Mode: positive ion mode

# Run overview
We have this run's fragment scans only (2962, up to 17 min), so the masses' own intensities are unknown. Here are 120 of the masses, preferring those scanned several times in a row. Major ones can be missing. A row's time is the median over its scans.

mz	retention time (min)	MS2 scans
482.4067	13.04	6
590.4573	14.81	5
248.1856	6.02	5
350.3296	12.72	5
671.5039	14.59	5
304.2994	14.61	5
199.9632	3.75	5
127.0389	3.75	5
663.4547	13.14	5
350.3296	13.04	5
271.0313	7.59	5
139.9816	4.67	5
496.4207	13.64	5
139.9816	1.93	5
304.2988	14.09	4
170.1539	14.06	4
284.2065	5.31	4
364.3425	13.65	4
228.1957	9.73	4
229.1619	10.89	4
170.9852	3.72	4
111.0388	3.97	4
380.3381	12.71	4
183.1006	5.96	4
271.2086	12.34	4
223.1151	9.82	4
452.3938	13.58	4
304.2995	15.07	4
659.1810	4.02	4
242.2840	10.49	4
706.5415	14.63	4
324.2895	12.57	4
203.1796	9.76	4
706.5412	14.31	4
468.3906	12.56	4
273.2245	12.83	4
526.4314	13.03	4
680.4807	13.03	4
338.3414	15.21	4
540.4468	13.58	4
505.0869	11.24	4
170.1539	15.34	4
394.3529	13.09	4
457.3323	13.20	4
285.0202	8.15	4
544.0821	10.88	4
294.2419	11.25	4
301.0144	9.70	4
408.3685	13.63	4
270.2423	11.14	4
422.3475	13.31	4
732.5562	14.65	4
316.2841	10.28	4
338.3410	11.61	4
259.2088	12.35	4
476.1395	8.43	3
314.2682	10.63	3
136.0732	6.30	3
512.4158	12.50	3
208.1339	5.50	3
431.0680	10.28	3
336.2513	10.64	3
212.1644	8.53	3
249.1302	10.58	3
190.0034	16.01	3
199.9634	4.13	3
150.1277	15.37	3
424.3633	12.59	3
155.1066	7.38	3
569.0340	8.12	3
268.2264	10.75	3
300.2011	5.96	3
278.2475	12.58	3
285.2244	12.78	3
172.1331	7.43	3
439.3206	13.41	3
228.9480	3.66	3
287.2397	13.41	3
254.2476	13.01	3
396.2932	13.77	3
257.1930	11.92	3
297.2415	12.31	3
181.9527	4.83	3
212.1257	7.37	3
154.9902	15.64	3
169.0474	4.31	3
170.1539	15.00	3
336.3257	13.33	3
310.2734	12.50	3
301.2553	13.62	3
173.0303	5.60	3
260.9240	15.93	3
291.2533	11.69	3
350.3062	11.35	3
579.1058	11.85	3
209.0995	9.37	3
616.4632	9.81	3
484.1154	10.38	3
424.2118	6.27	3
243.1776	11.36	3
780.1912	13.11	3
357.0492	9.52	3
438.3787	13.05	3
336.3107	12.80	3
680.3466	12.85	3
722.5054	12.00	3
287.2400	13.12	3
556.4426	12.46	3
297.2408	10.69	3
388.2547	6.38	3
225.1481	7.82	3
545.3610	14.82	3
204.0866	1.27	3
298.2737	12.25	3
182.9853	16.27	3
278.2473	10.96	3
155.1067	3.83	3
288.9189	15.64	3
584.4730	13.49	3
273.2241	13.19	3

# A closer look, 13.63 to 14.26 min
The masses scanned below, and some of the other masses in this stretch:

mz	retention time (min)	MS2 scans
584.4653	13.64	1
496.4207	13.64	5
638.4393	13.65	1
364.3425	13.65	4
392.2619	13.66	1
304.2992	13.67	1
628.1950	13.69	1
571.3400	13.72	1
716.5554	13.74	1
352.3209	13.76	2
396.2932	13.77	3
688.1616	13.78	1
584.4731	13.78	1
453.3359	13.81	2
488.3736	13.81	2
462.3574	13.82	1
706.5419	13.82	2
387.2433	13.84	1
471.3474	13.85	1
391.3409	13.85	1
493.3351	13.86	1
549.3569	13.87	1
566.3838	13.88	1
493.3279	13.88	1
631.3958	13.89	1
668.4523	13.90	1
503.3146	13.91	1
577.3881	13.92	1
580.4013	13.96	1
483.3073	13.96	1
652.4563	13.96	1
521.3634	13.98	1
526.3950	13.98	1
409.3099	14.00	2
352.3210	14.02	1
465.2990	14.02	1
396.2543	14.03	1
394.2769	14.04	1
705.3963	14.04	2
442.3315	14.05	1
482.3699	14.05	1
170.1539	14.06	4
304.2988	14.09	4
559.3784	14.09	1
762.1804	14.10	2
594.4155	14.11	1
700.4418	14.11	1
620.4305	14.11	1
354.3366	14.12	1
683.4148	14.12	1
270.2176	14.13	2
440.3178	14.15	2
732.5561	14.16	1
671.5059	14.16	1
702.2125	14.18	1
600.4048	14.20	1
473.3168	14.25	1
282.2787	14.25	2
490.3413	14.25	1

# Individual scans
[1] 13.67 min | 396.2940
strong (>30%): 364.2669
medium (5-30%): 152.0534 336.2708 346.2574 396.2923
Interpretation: C23H42NO2S+; most likely C23H41NO2S as [M+H]+. No structure assigned.
Peaks:
152.0534 C8H10NS+
336.2708 C21H38NS+
346.2574 C22H36NS+
364.2669 C22H38NOS+
396.2923 precursor

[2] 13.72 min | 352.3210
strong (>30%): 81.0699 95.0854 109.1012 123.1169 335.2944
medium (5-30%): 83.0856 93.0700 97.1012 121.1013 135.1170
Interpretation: C22H42NO2+; most likely C22H38O2 as [M+NH4]+. No structure assigned.
Peaks:
81.0699 C6H9+
83.0856 C6H11+
93.0700 C7H9+
95.0854 C7H11+
97.1012 C7H13+
109.1012 C8H13+
121.1013 C9H13+
123.1169 C9H15+
135.1170 C10H15+
335.2944 C22H39O2+

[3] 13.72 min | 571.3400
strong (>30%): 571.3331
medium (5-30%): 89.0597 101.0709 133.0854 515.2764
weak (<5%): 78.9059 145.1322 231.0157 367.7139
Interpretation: Losses from the precursor: C4H8 to 515.2764. By mass alone: 101.0709 C4H9N2O+, 89.0597 C4H9O2+.

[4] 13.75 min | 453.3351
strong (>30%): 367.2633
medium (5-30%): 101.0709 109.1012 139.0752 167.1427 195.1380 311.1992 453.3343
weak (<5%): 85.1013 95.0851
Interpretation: The ion is C30H45O3+.
Peaks:
95.0851 C7H11+
109.1012 C8H13+
139.0752 C8H11O2+
167.1427 C11H19O+
195.1380 C12H19O2+
311.1992 C21H27O2+
367.2633 C25H35O2+
453.3343 precursor

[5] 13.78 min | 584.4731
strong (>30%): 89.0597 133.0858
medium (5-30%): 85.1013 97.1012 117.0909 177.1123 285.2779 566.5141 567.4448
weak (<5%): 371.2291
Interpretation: Tentatively CCCCCCCCCCCCCCOCCOCCOCCOCCOCCOCCOCCOCCO or a related isomer (C30H62O9, [M+NH4]+).
Peaks:
85.1013 C6H13+
89.0597 C4H9O2+
97.1012 C7H13+
117.0909 C6H13O2+
133.0858 C6H13O3+
177.1123 C8H17O4+
285.2779 C18H37O2+
371.2291 C16H35O9+
567.4448 C30H63O9+

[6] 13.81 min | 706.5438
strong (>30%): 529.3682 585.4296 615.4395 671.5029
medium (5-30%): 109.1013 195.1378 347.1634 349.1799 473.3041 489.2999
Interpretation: Ion formula probably C45H72NO5+.

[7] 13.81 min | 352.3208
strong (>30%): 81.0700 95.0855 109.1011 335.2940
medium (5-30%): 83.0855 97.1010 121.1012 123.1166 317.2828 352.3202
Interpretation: C22H42NO2+; most likely C22H38O2 as [M+NH4]+. No structure assigned.
Peaks:
81.0700 C6H9+
83.0855 C6H11+
95.0855 C7H11+
97.1010 C7H13+
109.1011 C8H13+
121.1012 C9H13+
123.1166 C9H15+
317.2828 C22H37O+
335.2940 C22H39O2+
352.3202 precursor

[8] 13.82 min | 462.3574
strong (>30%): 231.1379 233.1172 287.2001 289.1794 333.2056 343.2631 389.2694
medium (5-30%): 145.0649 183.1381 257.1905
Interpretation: C28H48NO4+; most likely C28H44O4 as [M+NH4]+. No structure assigned. Likely class: Benzene and substituted derivatives.
Peaks:
145.0649 C10H9O+
183.1381 C11H19O2+
231.1379 C15H19O2+
233.1172 C14H17O3+
257.1905 C18H25O+
287.2001 C19H27O2+
289.1794 C18H25O3+
333.2056 C20H29O4+
343.2631 C23H35O2+
389.2694 C24H37O4+

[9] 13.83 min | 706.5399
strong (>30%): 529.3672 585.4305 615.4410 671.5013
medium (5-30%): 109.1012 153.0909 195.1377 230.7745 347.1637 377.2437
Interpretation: Ion formula probably C45H72NO5+. Much of the strong signal is not assigned to this ion.

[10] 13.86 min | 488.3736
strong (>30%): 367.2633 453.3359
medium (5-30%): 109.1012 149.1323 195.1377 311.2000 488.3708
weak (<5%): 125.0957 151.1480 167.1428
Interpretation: C30H50NO4+; most likely C30H46O4 as [M+NH4]+. No structure assigned.
Peaks:
109.1012 C8H13+
149.1323 C11H17+
195.1377 C12H19O2+
453.3359 C30H45O3+
488.3708 precursor

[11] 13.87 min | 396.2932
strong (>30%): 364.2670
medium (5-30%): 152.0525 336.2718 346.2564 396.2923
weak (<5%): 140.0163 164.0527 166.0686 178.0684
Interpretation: C23H42NO2S+; most likely C23H41NO2S as [M+H]+. No structure assigned.
Peaks:
152.0525 C8H10NS+
336.2718 C21H38NS+
346.2564 C22H36NS+
364.2670 C22H38NOS+
396.2923 precursor

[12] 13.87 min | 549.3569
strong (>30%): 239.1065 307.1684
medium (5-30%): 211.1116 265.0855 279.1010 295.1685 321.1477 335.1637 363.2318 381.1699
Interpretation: C35H49O5+; most likely C35H48O5 as [M+H]+. No structure assigned.
Peaks:
211.1116 C15H15O+
239.1065 C16H15O2+
265.0855 C17H13O3+
279.1010 C18H15O3+
295.1685 C20H23O2+
307.1684 C21H23O2+
321.1477 C21H21O3+
335.1637 C22H23O3+
363.2318 C25H31O2+
381.1699 C23H25O5+

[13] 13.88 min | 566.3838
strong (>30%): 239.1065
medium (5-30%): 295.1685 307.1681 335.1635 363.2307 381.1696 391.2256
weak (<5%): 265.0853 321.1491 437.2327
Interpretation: Appears at about the same time as scan 12, and the two masses fit one molecule, C35H48O5, as [M+H]+ there and [M+NH4]+ here. The ion is then C35H52NO5+.
Peaks:
239.1065 C16H15O2+
295.1685 C20H23O2+
307.1681 C21H23O2+
335.1635 C22H23O3+
363.2307 C25H31O2+
381.1696 C23H25O5+
391.2256 C26H31O3+

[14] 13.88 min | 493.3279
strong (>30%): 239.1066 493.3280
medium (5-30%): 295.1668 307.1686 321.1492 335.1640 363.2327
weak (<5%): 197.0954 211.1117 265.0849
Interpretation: Comes out with scan 10, and the two masses fit one molecule, C30H46O4, as [M+NH4]+ there and [M+Na]+ here. So this ion is probably C30H46NaO4+.
Peaks:
197.0954 C14H13O+
211.1117 C15H15O+
239.1066 C16H15O2+
295.1668 C18H24NaO2+
307.1686 C19H24NaO2+
493.3280 precursor

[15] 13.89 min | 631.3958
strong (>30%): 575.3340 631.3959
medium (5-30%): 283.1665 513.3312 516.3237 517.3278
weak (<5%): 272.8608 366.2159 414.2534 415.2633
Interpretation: Losses from the precursor: C4H8 to 575.3340. Tentative formulas, best first: C33H60O9P+, score 0.16.

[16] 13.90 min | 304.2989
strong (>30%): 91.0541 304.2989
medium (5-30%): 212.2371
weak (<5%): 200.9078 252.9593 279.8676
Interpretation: The ion is C21H38N+. Likely class: Benzene and substituted derivatives.
Peaks:
91.0541 C7H7+
212.2371 C14H30N+
304.2989 precursor

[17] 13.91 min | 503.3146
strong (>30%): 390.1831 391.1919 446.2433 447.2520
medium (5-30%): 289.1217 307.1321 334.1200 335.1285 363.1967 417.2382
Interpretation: Losses from the precursor: C4H8 to 447.2520. Tentative formulas, best first: C33H43O4+, score 0.50; C25H47N2O6S+, score 0.11.

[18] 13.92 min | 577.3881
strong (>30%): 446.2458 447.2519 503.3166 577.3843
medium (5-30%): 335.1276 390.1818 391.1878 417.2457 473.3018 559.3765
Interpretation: Losses from the precursor: H2O to 559.3765.

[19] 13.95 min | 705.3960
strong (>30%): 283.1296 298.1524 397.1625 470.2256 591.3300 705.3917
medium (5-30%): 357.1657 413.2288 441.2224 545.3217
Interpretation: Tentative formulas, best first: C35H62O12P+, score 0.10; C40H58NaO9+, score 0.09.

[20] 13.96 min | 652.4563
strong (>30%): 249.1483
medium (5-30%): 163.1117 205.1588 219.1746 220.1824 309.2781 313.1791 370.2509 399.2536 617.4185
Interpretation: Losses from the precursor: H2O + NH3 to 617.4185. Tentative formulas, best first: C40H62NO6+, score 0.22.

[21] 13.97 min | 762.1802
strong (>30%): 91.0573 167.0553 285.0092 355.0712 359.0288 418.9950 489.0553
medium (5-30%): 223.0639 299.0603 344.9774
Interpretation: Likely siloxane background ion.

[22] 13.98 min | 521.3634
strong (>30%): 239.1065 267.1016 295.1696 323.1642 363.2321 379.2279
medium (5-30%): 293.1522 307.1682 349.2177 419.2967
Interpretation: Ion formula probably C34H49O4+.
Peaks:
239.1065 C16H15O2+
267.1016 C17H15O3+
293.1522 C20H21O2+
295.1696 C20H23O2+
307.1682 C21H23O2+
323.1642 C21H23O3+
349.2177 C24H29O2+
363.2321 C25H31O2+
379.2279 C25H31O3+
419.2967 C29H39O2+

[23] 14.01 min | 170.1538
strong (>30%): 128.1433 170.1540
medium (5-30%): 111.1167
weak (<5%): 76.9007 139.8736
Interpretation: C10H20NO+; most likely C10H19NO as [M+H]+. No structure assigned.
Peaks:
111.1167 C8H15+
128.1433 C8H18N+
170.1540 precursor
Possible structures for C10H19NO [M+H]+ (probability):
1-(azonan-1-yl)ethanone, CC(=O)N1CCCCCCCC1, p=0.14
none of these, p=0.86

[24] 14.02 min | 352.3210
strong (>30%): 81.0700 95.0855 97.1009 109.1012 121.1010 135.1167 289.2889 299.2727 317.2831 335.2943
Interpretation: The ion is C22H42NO2+.
Peaks:
81.0700 C6H9+
95.0855 C7H11+
97.1009 C7H13+
109.1012 C8H13+
121.1010 C9H13+
135.1167 C10H15+
289.2889 C21H37+
299.2727 C22H35+
317.2831 C22H37O+
335.2943 C22H39O2+

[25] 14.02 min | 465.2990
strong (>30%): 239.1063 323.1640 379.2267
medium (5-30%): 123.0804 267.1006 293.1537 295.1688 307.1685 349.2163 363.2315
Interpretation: Ion formula probably C30H41O4+.
Peaks:
123.0804 C8H11O+
239.1063 C16H15O2+
267.1006 C17H15O3+
293.1537 C20H21O2+
295.1688 C20H23O2+
307.1685 C21H23O2+
323.1640 C21H23O3+
349.2163 C24H29O2+
363.2315 C25H31O2+
379.2267 C25H31O3+

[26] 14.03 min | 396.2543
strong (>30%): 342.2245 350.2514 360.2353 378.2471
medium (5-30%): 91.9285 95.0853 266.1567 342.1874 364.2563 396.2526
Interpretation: Losses from the precursor: 3 H2O to 342.2245. By mass alone: 95.0853 C7H11+. Tentative formulas, best first: C22H38NO3S+, score 0.21.

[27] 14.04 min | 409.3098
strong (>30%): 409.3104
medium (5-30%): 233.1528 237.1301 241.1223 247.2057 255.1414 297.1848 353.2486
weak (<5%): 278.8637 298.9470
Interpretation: C28H41O2+; most likely C28H40O2 as [M+H]+. No structure assigned. A better scan would help confirm this.
Peaks:
233.1528 C15H21O2+
241.1223 C16H17O2+
247.2057 C17H27O+
297.1848 C20H25O2+
353.2486 C24H33O2+
409.3104 precursor
Possible structures for C28H40O2 [M+H]+ (probability):
CC(C)(C)C1=CC(=C2C=C(C(C)(C)C)C(=O)C(C(C)(C)C)=C2)C=C(C(C)(C)C)C1=O, p=0.23
CCCCC1=CC(=C2C=C(CCCC)C(=O)C(CCCC)=C2)C=C(CCCC)C1=O, p=0.05
CCC(C)C1=CC(=C2C=C(C(C)CC)C(=O)C(C(C)CC)=C2)C=C(C(C)CC)C1=O, p=0.05
none of these, p=0.67

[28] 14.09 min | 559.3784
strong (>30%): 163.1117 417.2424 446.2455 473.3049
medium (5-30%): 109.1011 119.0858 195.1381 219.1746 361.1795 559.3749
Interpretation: Ion formula probably C37H51O4+.
Peaks:
109.1011 C8H13+
119.0858 C9H11+
163.1117 C11H15O+
195.1381 C12H19O2+
219.1746 C15H23O+
361.1795 C24H25O3+
417.2424 C28H33O3+
446.2455 C29H34O4+•
473.3049 C32H41O3+
559.3749 precursor

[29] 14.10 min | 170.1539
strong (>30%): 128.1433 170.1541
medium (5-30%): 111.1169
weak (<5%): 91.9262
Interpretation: C10H20NO+; most likely C10H19NO as [M+H]+. No structure assigned.
Peaks:
111.1169 C8H15+
128.1433 C8H18N+
170.1541 precursor

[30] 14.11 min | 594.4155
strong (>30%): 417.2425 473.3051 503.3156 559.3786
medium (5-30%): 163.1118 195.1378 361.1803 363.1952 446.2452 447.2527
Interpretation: Losses from the precursor: H2O + NH3 to 559.3786.

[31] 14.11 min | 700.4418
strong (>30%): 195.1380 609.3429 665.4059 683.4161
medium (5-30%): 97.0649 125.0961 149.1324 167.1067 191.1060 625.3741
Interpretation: Losses from the precursor: NH3 to 683.4161, H2O + NH3 to 665.4059. By mass alone: 149.1324 C11H17+.

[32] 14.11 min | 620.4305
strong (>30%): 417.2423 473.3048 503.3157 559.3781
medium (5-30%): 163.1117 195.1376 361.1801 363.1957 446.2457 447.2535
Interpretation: C39H58NO5+; most likely C39H54O5 as [M+NH4]+. No structure assigned.
Peaks:
163.1117 C11H15O+
195.1376 C12H19O2+
361.1801 C24H25O3+
363.1957 C24H27O3+
417.2423 C28H33O3+
446.2457 C29H34O4+•
447.2535 C29H35O4+
473.3048 C32H41O3+
503.3157 C33H43O4+
559.3781 C37H51O4+

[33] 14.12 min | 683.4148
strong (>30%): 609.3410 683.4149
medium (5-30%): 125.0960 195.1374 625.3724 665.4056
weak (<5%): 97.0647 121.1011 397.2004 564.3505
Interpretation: Losses from the precursor: H2O to 665.4056. Tentative formulas, best first: C40H59O9+, score 0.73; C33H64O12P+, score 0.20. Top candidate: [M+H]+ of C40H58O9. Assuming C40H59O9+: assigned product ions: 665.4056 C40H57O8+, 625.3724 C37H53O8+, 609.3410 C36H49O8+, 397.2004 C24H29O5+, 195.1374 C12H19O2+, 125.0960 C8H13O+, 121.1011 C9H13+, 97.0647 C6H9O+.

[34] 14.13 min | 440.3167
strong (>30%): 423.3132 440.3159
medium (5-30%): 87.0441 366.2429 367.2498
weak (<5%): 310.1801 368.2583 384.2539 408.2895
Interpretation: C28H42NO3+; most likely C28H41NO3 as [M+H]+. No structure assigned.
Peaks:
87.0441 C4H7O2+
366.2429 C24H32NO2+
368.2583 C24H34NO2+
408.2895 C27H38NO2+
423.3132 C28H41NO2+•
440.3159 precursor

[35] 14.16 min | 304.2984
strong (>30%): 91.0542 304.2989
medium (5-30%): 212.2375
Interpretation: Likely Benzododecinium, CCCCCCCCCCCC[N+](C)(C)Cc1ccccc1 or a close isomer (C21H38N, [M]+). Likely class: Benzene and substituted derivatives.
Peaks:
91.0542 C7H7+
212.2375 C14H30N+
304.2989 precursor

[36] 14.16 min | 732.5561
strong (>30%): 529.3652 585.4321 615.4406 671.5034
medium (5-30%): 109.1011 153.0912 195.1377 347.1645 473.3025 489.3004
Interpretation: By mass alone: 109.1011 C8H13+. Tentative formulas, best first: C47H74NO5+, score 0.14.

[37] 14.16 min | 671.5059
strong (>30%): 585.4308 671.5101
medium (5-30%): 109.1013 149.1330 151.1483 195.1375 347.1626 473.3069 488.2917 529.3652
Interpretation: By mass alone: 151.1483 C11H19+, 149.1330 C11H17+, 109.1013 C8H13+. Tentative formulas, best first: C45H67O4+, score 0.12.

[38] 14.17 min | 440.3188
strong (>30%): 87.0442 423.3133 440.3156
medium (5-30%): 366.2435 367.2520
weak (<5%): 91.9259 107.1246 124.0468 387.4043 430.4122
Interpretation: The ion is C28H42NO3+. A better scan would help confirm this.
Peaks:
87.0442 C4H7O2+
366.2435 C24H32NO2+
423.3133 C28H41NO2+•
440.3156 precursor

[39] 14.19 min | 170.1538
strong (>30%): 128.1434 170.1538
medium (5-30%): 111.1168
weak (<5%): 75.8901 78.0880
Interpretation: C10H20NO+; most likely C10H19NO as [M+H]+. No structure assigned.
Peaks:
111.1168 C8H15+
128.1434 C8H18N+
170.1538 precursor
Possible structures for C10H19NO [M+H]+ (probability):
1-(azonan-1-yl)ethanone, CC(=O)N1CCCCCCCC1, p=0.14
none of these, p=0.86

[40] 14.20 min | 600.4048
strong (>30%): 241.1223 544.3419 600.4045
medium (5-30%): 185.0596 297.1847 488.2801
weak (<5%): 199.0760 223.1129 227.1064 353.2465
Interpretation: Losses from the precursor: C4H8 to 544.3419. Tentative formulas, best first: C39H54NO4+, score 0.27.

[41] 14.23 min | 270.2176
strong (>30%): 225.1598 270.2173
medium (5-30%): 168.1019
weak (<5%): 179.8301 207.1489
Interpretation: C14H28N3O2+; most likely C14H27N3O2 as [M+H]+. No structure assigned.
Peaks:
168.1019 C9H14NO2+
207.1489 C12H19N2O+
225.1598 C12H21N2O2+
270.2173 precursor

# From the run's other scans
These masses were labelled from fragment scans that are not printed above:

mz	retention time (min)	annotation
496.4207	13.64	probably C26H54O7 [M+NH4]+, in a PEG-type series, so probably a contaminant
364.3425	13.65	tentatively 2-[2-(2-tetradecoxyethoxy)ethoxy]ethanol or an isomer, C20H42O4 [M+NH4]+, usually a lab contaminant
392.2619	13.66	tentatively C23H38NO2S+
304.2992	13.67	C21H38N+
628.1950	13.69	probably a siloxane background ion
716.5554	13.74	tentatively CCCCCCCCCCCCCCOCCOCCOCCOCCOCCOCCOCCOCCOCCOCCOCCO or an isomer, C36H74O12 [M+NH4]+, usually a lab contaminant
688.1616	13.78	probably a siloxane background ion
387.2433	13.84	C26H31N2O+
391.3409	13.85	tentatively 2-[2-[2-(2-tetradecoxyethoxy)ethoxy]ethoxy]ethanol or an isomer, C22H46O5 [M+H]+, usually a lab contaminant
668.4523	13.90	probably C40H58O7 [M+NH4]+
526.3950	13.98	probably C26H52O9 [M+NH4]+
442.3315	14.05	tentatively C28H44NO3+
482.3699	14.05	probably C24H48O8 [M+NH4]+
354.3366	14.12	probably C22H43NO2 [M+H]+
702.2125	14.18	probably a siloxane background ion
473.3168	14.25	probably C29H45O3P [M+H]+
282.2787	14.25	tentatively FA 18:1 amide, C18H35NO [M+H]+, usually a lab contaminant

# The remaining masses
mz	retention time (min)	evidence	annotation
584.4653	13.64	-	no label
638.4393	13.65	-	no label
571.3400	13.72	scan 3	no label
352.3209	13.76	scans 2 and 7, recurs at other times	probably C22H38O2 [M+NH4]+ (perhaps background, or a peak's tail)
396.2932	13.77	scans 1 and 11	probably C23H41NO2S [M+H]+
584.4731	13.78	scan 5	tentatively CCCCCCCCCCCCCCOCCOCCOCCOCCOCCOCCOCCOCCO or an isomer, C30H62O9 [M+NH4]+, usually a lab contaminant
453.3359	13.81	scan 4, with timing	probably [M+H-H2O]+ of the molecule that gives 488.3736 (C30H46O4)
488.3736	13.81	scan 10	probably C30H46O4 [M+NH4]+
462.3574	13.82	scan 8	probably C28H44O4 [M+NH4]+
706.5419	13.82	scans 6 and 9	tentatively C45H72NO5+
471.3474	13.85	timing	probably [M+H]+ of the molecule that gives 488.3736 (C30H46O4)
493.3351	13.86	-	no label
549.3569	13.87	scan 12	probably C35H48O5 [M+H]+
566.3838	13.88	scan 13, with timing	probably [M+NH4]+ of the molecule that gives 549.3569 (C35H48O5)
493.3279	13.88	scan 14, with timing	probably [M+Na]+ of the molecule that gives 488.3736 (C30H46O4)
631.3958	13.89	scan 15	no label
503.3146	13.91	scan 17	no label
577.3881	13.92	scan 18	no label
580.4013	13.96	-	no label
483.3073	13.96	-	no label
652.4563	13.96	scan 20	no label
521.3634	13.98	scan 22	tentatively C34H49O4+
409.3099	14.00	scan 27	probably C28H40O2 [M+H]+
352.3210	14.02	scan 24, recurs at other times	C22H42NO2+ (perhaps background, or a peak's tail)
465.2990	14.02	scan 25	tentatively C30H41O4+
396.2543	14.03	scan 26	no label
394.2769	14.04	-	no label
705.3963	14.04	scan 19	no label
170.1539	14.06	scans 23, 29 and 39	probably C10H19NO [M+H]+
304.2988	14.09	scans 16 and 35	likely Benzododecinium or an isomer, C21H38N [M]+, usually a lab contaminant
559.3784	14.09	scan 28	tentatively C37H51O4+
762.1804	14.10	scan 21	probably a siloxane background ion
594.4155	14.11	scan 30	no label
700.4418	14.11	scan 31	no label
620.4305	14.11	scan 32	probably C39H54O5 [M+NH4]+
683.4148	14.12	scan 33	no label
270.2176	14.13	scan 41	probably C14H27N3O2 [M+H]+
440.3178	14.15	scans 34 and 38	probably C28H41NO3 [M+H]+
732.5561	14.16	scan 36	no label
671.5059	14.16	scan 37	no label
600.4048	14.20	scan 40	no label
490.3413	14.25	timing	probably [M+NH4]+ of the molecule that gives 473.3168 (C29H45O3P)

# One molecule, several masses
- At 13.81 min, 4 masses probably come from one molecule, C30H46O4: 488.3736 [M+NH4]+, 471.3474 [M+H]+, 493.3279 [M+Na]+ and 453.3359 [M+H-H2O]+.
- At 13.87 min, 2 masses probably come from one molecule, C35H48O5: 549.3569 [M+H]+ and 566.3838 [M+NH4]+.
- At 14.25 min, 2 masses probably come from one molecule, C29H45O3P: 473.3168 [M+H]+ and 490.3413 [M+NH4]+.